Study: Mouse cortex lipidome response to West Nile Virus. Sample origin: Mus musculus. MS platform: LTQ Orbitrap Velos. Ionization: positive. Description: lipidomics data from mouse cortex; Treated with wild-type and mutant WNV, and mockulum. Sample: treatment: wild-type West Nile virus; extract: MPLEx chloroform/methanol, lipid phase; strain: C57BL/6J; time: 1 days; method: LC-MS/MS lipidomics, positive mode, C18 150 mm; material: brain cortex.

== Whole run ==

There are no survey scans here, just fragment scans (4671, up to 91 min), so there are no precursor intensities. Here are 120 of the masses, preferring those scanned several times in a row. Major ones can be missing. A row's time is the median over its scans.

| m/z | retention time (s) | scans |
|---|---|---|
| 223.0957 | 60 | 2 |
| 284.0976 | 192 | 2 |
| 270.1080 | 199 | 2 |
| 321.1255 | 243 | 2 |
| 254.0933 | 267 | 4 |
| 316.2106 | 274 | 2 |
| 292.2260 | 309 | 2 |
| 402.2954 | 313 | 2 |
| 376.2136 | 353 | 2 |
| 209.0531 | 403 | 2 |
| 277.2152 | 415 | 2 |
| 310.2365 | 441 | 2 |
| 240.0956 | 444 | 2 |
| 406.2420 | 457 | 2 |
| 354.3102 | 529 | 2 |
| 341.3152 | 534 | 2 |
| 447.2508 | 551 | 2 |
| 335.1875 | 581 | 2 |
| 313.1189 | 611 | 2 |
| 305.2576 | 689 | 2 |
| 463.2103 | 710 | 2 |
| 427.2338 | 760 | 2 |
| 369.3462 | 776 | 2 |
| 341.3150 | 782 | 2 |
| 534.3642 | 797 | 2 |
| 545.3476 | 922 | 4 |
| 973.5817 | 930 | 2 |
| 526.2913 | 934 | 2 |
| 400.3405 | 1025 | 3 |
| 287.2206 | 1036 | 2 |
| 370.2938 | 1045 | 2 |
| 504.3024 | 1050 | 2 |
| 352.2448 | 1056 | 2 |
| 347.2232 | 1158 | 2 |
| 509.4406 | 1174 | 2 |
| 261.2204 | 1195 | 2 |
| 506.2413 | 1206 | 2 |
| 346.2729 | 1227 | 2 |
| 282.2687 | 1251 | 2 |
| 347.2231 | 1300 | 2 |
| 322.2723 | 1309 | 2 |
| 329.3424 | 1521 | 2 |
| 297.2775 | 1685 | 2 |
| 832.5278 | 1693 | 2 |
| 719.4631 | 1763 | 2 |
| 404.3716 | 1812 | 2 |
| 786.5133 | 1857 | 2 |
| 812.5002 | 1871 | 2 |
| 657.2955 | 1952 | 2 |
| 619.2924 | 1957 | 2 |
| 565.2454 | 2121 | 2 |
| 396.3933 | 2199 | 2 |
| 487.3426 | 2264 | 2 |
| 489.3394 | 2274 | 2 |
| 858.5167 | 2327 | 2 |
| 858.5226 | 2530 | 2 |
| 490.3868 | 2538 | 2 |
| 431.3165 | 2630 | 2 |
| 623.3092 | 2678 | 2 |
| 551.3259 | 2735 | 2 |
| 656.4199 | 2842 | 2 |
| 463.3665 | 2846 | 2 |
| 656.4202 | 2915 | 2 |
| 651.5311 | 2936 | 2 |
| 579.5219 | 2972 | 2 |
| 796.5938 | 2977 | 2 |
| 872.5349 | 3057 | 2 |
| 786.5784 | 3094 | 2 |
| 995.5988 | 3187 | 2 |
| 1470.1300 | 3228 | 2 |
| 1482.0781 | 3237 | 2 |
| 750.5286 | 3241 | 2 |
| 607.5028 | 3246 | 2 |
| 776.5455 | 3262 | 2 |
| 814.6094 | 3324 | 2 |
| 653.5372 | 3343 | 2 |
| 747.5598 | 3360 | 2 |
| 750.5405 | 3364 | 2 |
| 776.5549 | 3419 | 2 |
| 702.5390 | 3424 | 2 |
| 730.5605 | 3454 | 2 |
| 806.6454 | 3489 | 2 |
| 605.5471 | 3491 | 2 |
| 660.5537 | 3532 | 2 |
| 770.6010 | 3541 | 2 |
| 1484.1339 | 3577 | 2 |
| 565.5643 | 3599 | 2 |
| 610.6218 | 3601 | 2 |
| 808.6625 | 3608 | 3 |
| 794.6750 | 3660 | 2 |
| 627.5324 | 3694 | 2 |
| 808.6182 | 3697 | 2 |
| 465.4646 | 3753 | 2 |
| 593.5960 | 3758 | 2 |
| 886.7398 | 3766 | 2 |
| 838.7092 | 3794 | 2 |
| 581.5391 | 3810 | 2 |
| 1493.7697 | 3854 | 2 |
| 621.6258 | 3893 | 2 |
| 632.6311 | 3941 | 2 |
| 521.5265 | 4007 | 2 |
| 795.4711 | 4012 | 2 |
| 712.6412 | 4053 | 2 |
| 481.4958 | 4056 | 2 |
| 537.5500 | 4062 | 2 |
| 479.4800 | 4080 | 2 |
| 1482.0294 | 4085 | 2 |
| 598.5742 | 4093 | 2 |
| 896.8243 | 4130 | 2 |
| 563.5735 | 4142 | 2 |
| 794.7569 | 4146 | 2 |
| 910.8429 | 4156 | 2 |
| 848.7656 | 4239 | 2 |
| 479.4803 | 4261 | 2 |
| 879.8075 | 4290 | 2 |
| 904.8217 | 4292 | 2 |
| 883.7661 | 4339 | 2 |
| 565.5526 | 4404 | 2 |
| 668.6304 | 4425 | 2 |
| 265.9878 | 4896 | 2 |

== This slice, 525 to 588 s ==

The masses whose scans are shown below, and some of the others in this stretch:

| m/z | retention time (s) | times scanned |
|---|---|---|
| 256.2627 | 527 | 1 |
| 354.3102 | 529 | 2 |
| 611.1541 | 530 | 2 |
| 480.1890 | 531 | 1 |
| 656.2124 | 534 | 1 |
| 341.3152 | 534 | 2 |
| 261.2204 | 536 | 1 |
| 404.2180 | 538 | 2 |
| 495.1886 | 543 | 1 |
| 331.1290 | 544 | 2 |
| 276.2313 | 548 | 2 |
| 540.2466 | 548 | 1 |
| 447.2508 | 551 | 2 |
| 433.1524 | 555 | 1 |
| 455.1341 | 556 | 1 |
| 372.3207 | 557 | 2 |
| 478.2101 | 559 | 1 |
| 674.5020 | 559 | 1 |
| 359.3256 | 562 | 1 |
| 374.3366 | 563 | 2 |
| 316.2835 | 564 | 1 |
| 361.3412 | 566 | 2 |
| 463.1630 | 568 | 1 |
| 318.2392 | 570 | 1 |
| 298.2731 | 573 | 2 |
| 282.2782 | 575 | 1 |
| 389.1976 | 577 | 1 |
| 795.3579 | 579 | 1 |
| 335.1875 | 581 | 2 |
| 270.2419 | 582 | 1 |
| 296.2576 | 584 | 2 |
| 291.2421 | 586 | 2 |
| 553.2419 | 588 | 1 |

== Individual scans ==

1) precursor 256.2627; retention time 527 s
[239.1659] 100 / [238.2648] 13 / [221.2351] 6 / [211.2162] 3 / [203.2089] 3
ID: Tentative composition C16H34NO+. A better scan would help confirm this. Much of the strong signal is not assigned to this ion.

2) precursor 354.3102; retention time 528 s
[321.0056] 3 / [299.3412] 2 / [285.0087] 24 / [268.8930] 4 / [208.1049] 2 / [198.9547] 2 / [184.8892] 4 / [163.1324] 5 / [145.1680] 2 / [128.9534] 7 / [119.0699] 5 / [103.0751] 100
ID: Reads as siloxane background ion. A better scan would help confirm this.

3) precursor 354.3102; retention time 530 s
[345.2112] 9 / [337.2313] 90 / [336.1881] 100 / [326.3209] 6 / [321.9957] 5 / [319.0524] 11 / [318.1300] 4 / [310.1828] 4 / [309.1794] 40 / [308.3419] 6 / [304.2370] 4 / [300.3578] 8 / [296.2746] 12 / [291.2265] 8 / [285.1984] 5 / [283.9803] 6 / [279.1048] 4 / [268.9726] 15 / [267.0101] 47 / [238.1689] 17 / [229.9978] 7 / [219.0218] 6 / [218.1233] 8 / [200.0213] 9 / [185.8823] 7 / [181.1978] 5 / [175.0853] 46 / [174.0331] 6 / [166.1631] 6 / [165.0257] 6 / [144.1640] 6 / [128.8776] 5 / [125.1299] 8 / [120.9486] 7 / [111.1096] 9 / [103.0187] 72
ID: Reads as siloxane background ion. A better scan would help confirm this.

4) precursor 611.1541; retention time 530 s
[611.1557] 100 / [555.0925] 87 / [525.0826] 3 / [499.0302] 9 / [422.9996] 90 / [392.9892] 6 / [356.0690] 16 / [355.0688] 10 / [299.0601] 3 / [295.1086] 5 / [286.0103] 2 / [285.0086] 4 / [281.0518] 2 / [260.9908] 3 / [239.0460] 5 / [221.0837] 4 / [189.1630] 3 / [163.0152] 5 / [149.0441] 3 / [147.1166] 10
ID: Losses from the precursor: C4H8 to 555.0925. Low-mass fragments fit 147.1166 C11H15+. Formula: undetermined. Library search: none.

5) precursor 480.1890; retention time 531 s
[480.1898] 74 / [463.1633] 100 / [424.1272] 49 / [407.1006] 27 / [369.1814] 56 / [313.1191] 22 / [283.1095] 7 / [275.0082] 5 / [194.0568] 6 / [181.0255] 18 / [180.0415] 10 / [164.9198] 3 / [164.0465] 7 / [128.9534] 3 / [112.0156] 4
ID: Losses from the precursor: NH3 to 463.1633, C4H8 to 424.1272. Candidate ion formulas, none certain: C20H36NO8P2+ 0.41. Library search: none.

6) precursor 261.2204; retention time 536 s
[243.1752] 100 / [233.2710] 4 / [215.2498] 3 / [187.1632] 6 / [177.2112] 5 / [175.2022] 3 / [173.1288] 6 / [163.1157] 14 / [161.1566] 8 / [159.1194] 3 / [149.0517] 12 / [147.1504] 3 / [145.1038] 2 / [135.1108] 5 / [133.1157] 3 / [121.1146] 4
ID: Composition C18H29O+; not identified further. A better scan would help confirm this. Much of the strong signal is not assigned to this ion.

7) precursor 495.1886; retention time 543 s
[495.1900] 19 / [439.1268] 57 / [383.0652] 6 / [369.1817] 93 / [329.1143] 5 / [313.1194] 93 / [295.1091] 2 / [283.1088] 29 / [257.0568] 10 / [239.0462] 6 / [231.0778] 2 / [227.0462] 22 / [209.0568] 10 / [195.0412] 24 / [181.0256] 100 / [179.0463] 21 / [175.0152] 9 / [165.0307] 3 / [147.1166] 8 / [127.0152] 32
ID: Losses from the precursor: C4H8 to 439.1268. Low-mass fragments fit 147.1166 C11H15+. Candidate ion formulas, none certain: C21H37O9P2+ 0.76. The first would be C21H36O9P2 as [M+H]+. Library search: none.

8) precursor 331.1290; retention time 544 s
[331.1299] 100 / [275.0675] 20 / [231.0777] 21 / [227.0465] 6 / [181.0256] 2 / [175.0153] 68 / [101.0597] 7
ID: Losses from the precursor: C4H8 to 275.0675. Tentative composition C15H24O6P+.
Ranked candidates for C15H23O6P [M+H]+:
- CCCCOP(=O)(OCC1(CO)COC1)Oc1ccccc1 (in silico), p=0.15
- not listed, p=0.85

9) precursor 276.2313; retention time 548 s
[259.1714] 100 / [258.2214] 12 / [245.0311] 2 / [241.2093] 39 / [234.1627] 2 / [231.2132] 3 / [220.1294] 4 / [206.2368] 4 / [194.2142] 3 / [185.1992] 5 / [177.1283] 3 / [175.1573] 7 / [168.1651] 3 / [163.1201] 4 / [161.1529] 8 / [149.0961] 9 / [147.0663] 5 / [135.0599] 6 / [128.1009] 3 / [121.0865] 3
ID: Losses from the precursor: H2O to 258.2214. Composition C18H30NO+; not identified further. A better scan would help confirm this. Much of the strong signal is not assigned to this ion.

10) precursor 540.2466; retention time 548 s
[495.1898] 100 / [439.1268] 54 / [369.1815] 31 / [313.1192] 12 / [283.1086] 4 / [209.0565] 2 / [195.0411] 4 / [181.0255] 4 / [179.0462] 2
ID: Losses from the precursor: C2H7N to 495.1898. Candidate ion formulas, none certain: C23H44NO9P2+ 0.37. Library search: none.

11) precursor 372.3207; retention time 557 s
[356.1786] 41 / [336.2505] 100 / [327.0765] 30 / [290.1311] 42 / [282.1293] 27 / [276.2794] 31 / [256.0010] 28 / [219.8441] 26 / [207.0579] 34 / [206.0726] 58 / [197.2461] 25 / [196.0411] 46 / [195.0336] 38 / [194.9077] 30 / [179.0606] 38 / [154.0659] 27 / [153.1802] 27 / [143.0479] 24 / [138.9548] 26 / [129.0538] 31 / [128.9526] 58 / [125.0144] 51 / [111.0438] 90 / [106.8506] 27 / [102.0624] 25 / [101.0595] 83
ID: Low-mass fragments fit 111.0438 C6H7O2+, 101.0595 C5H9O2+. Formula: undetermined. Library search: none.

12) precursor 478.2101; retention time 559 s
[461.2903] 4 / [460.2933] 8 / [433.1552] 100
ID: Losses from the precursor: C2H7N to 433.1552. Candidate ion formulas, none certain: C30H28N3O3+ 0.13. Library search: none.

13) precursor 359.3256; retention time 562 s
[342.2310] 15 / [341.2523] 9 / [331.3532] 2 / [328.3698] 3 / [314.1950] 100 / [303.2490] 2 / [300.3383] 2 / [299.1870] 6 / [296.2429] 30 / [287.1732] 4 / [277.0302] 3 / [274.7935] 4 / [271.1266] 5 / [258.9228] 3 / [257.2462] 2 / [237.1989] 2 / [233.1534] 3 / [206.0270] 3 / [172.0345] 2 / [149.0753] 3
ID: Tentative composition C20H43N2O3+. A better scan would help confirm this. Much of the strong signal is not assigned to this ion.

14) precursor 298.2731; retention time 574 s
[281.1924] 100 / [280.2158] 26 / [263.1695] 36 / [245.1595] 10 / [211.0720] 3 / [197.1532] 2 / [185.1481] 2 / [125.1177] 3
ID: Tentative composition C18H36NO2+. Much of the strong signal is not assigned to this ion.

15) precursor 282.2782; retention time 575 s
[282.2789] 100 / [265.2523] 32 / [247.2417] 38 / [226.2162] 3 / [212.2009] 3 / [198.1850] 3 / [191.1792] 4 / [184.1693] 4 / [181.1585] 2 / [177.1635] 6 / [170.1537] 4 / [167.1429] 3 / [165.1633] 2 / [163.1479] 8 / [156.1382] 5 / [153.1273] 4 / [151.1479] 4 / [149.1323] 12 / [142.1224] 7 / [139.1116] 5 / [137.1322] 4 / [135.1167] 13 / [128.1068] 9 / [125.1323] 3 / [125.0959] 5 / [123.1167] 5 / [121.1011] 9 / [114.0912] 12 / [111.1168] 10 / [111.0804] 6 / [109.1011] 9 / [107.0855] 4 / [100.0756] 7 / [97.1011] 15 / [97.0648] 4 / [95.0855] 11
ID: Losses from the precursor: NH3 to 265.2523, H2O + NH3 to 247.2417. Tentatively the lipid FA 18:1 amide (C18H35NO, [M+H]+).

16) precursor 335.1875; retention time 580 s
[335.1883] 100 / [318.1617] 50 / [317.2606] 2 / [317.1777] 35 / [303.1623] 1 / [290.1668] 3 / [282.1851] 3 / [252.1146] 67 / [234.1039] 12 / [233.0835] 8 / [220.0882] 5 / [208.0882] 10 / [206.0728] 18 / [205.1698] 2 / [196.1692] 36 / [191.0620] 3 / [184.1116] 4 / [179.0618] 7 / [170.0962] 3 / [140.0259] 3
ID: Losses from the precursor: NH3 to 318.1617, H2O to 317.1777. Ion C19H28ClN2O+, likely [M+H]+ of C19H27ClN2O; structure open.

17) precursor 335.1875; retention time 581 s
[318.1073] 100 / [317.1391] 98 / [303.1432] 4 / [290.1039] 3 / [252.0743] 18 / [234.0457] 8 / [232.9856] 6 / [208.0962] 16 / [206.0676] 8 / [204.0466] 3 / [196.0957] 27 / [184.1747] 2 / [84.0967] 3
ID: Composition C19H28ClN2O+; not identified further. A better scan would help confirm this. Much of the strong signal is not assigned to this ion.

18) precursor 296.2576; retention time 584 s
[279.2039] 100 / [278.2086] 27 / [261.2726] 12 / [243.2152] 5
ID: Tentative composition C18H34NO2+. Another ion of the same compound would help confirm this. Much of the strong signal is not assigned to this ion.

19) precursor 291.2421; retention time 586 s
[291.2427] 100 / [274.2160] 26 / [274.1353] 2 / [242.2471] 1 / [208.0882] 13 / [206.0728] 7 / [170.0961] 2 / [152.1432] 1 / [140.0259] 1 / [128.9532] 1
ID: Losses from the precursor: NH3 to 274.2160. Formula: undetermined. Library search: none.

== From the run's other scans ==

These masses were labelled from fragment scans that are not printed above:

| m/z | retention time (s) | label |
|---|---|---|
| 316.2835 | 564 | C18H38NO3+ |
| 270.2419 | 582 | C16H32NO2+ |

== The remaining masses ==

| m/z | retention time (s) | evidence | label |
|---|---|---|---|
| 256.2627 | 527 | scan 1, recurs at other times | tentatively C16H34NO+ (the spectrum may be mixed) (perhaps background, or a peak's tail) |
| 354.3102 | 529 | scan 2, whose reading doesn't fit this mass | unassigned |
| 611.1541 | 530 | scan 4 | unassigned |
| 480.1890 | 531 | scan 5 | unassigned |
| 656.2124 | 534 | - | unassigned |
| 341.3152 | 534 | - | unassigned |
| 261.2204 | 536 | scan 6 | probably C18H29O+ (the spectrum may be mixed) |
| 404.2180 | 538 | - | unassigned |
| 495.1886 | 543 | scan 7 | unassigned |
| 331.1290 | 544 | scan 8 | tentatively C15H24O6P+ |
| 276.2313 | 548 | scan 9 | probably C18H30NO+ (the spectrum may be mixed) |
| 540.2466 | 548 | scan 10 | unassigned |
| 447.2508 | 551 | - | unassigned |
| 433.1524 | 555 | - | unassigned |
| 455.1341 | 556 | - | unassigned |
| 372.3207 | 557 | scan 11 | unassigned |
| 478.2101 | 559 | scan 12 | unassigned |
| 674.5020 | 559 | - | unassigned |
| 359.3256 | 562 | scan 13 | tentatively C20H43N2O3+ (the spectrum may be mixed) |
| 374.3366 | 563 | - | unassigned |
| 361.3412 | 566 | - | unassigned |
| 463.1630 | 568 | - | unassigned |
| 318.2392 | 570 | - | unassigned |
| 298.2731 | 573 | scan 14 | tentatively C18H36NO2+ (the spectrum may be mixed) |
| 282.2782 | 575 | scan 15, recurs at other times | tentatively FA 18:1 amide, C18H35NO [M+H]+, usually a lab contaminant (perhaps background, or a peak's tail) |
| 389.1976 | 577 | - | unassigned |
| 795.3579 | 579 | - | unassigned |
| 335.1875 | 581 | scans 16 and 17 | probably C19H27ClN2O [M+H]+ |
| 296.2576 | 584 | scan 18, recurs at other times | tentatively C18H34NO2+ (the spectrum may be mixed) (perhaps background, or a peak's tail) |
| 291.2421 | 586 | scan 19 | unassigned |
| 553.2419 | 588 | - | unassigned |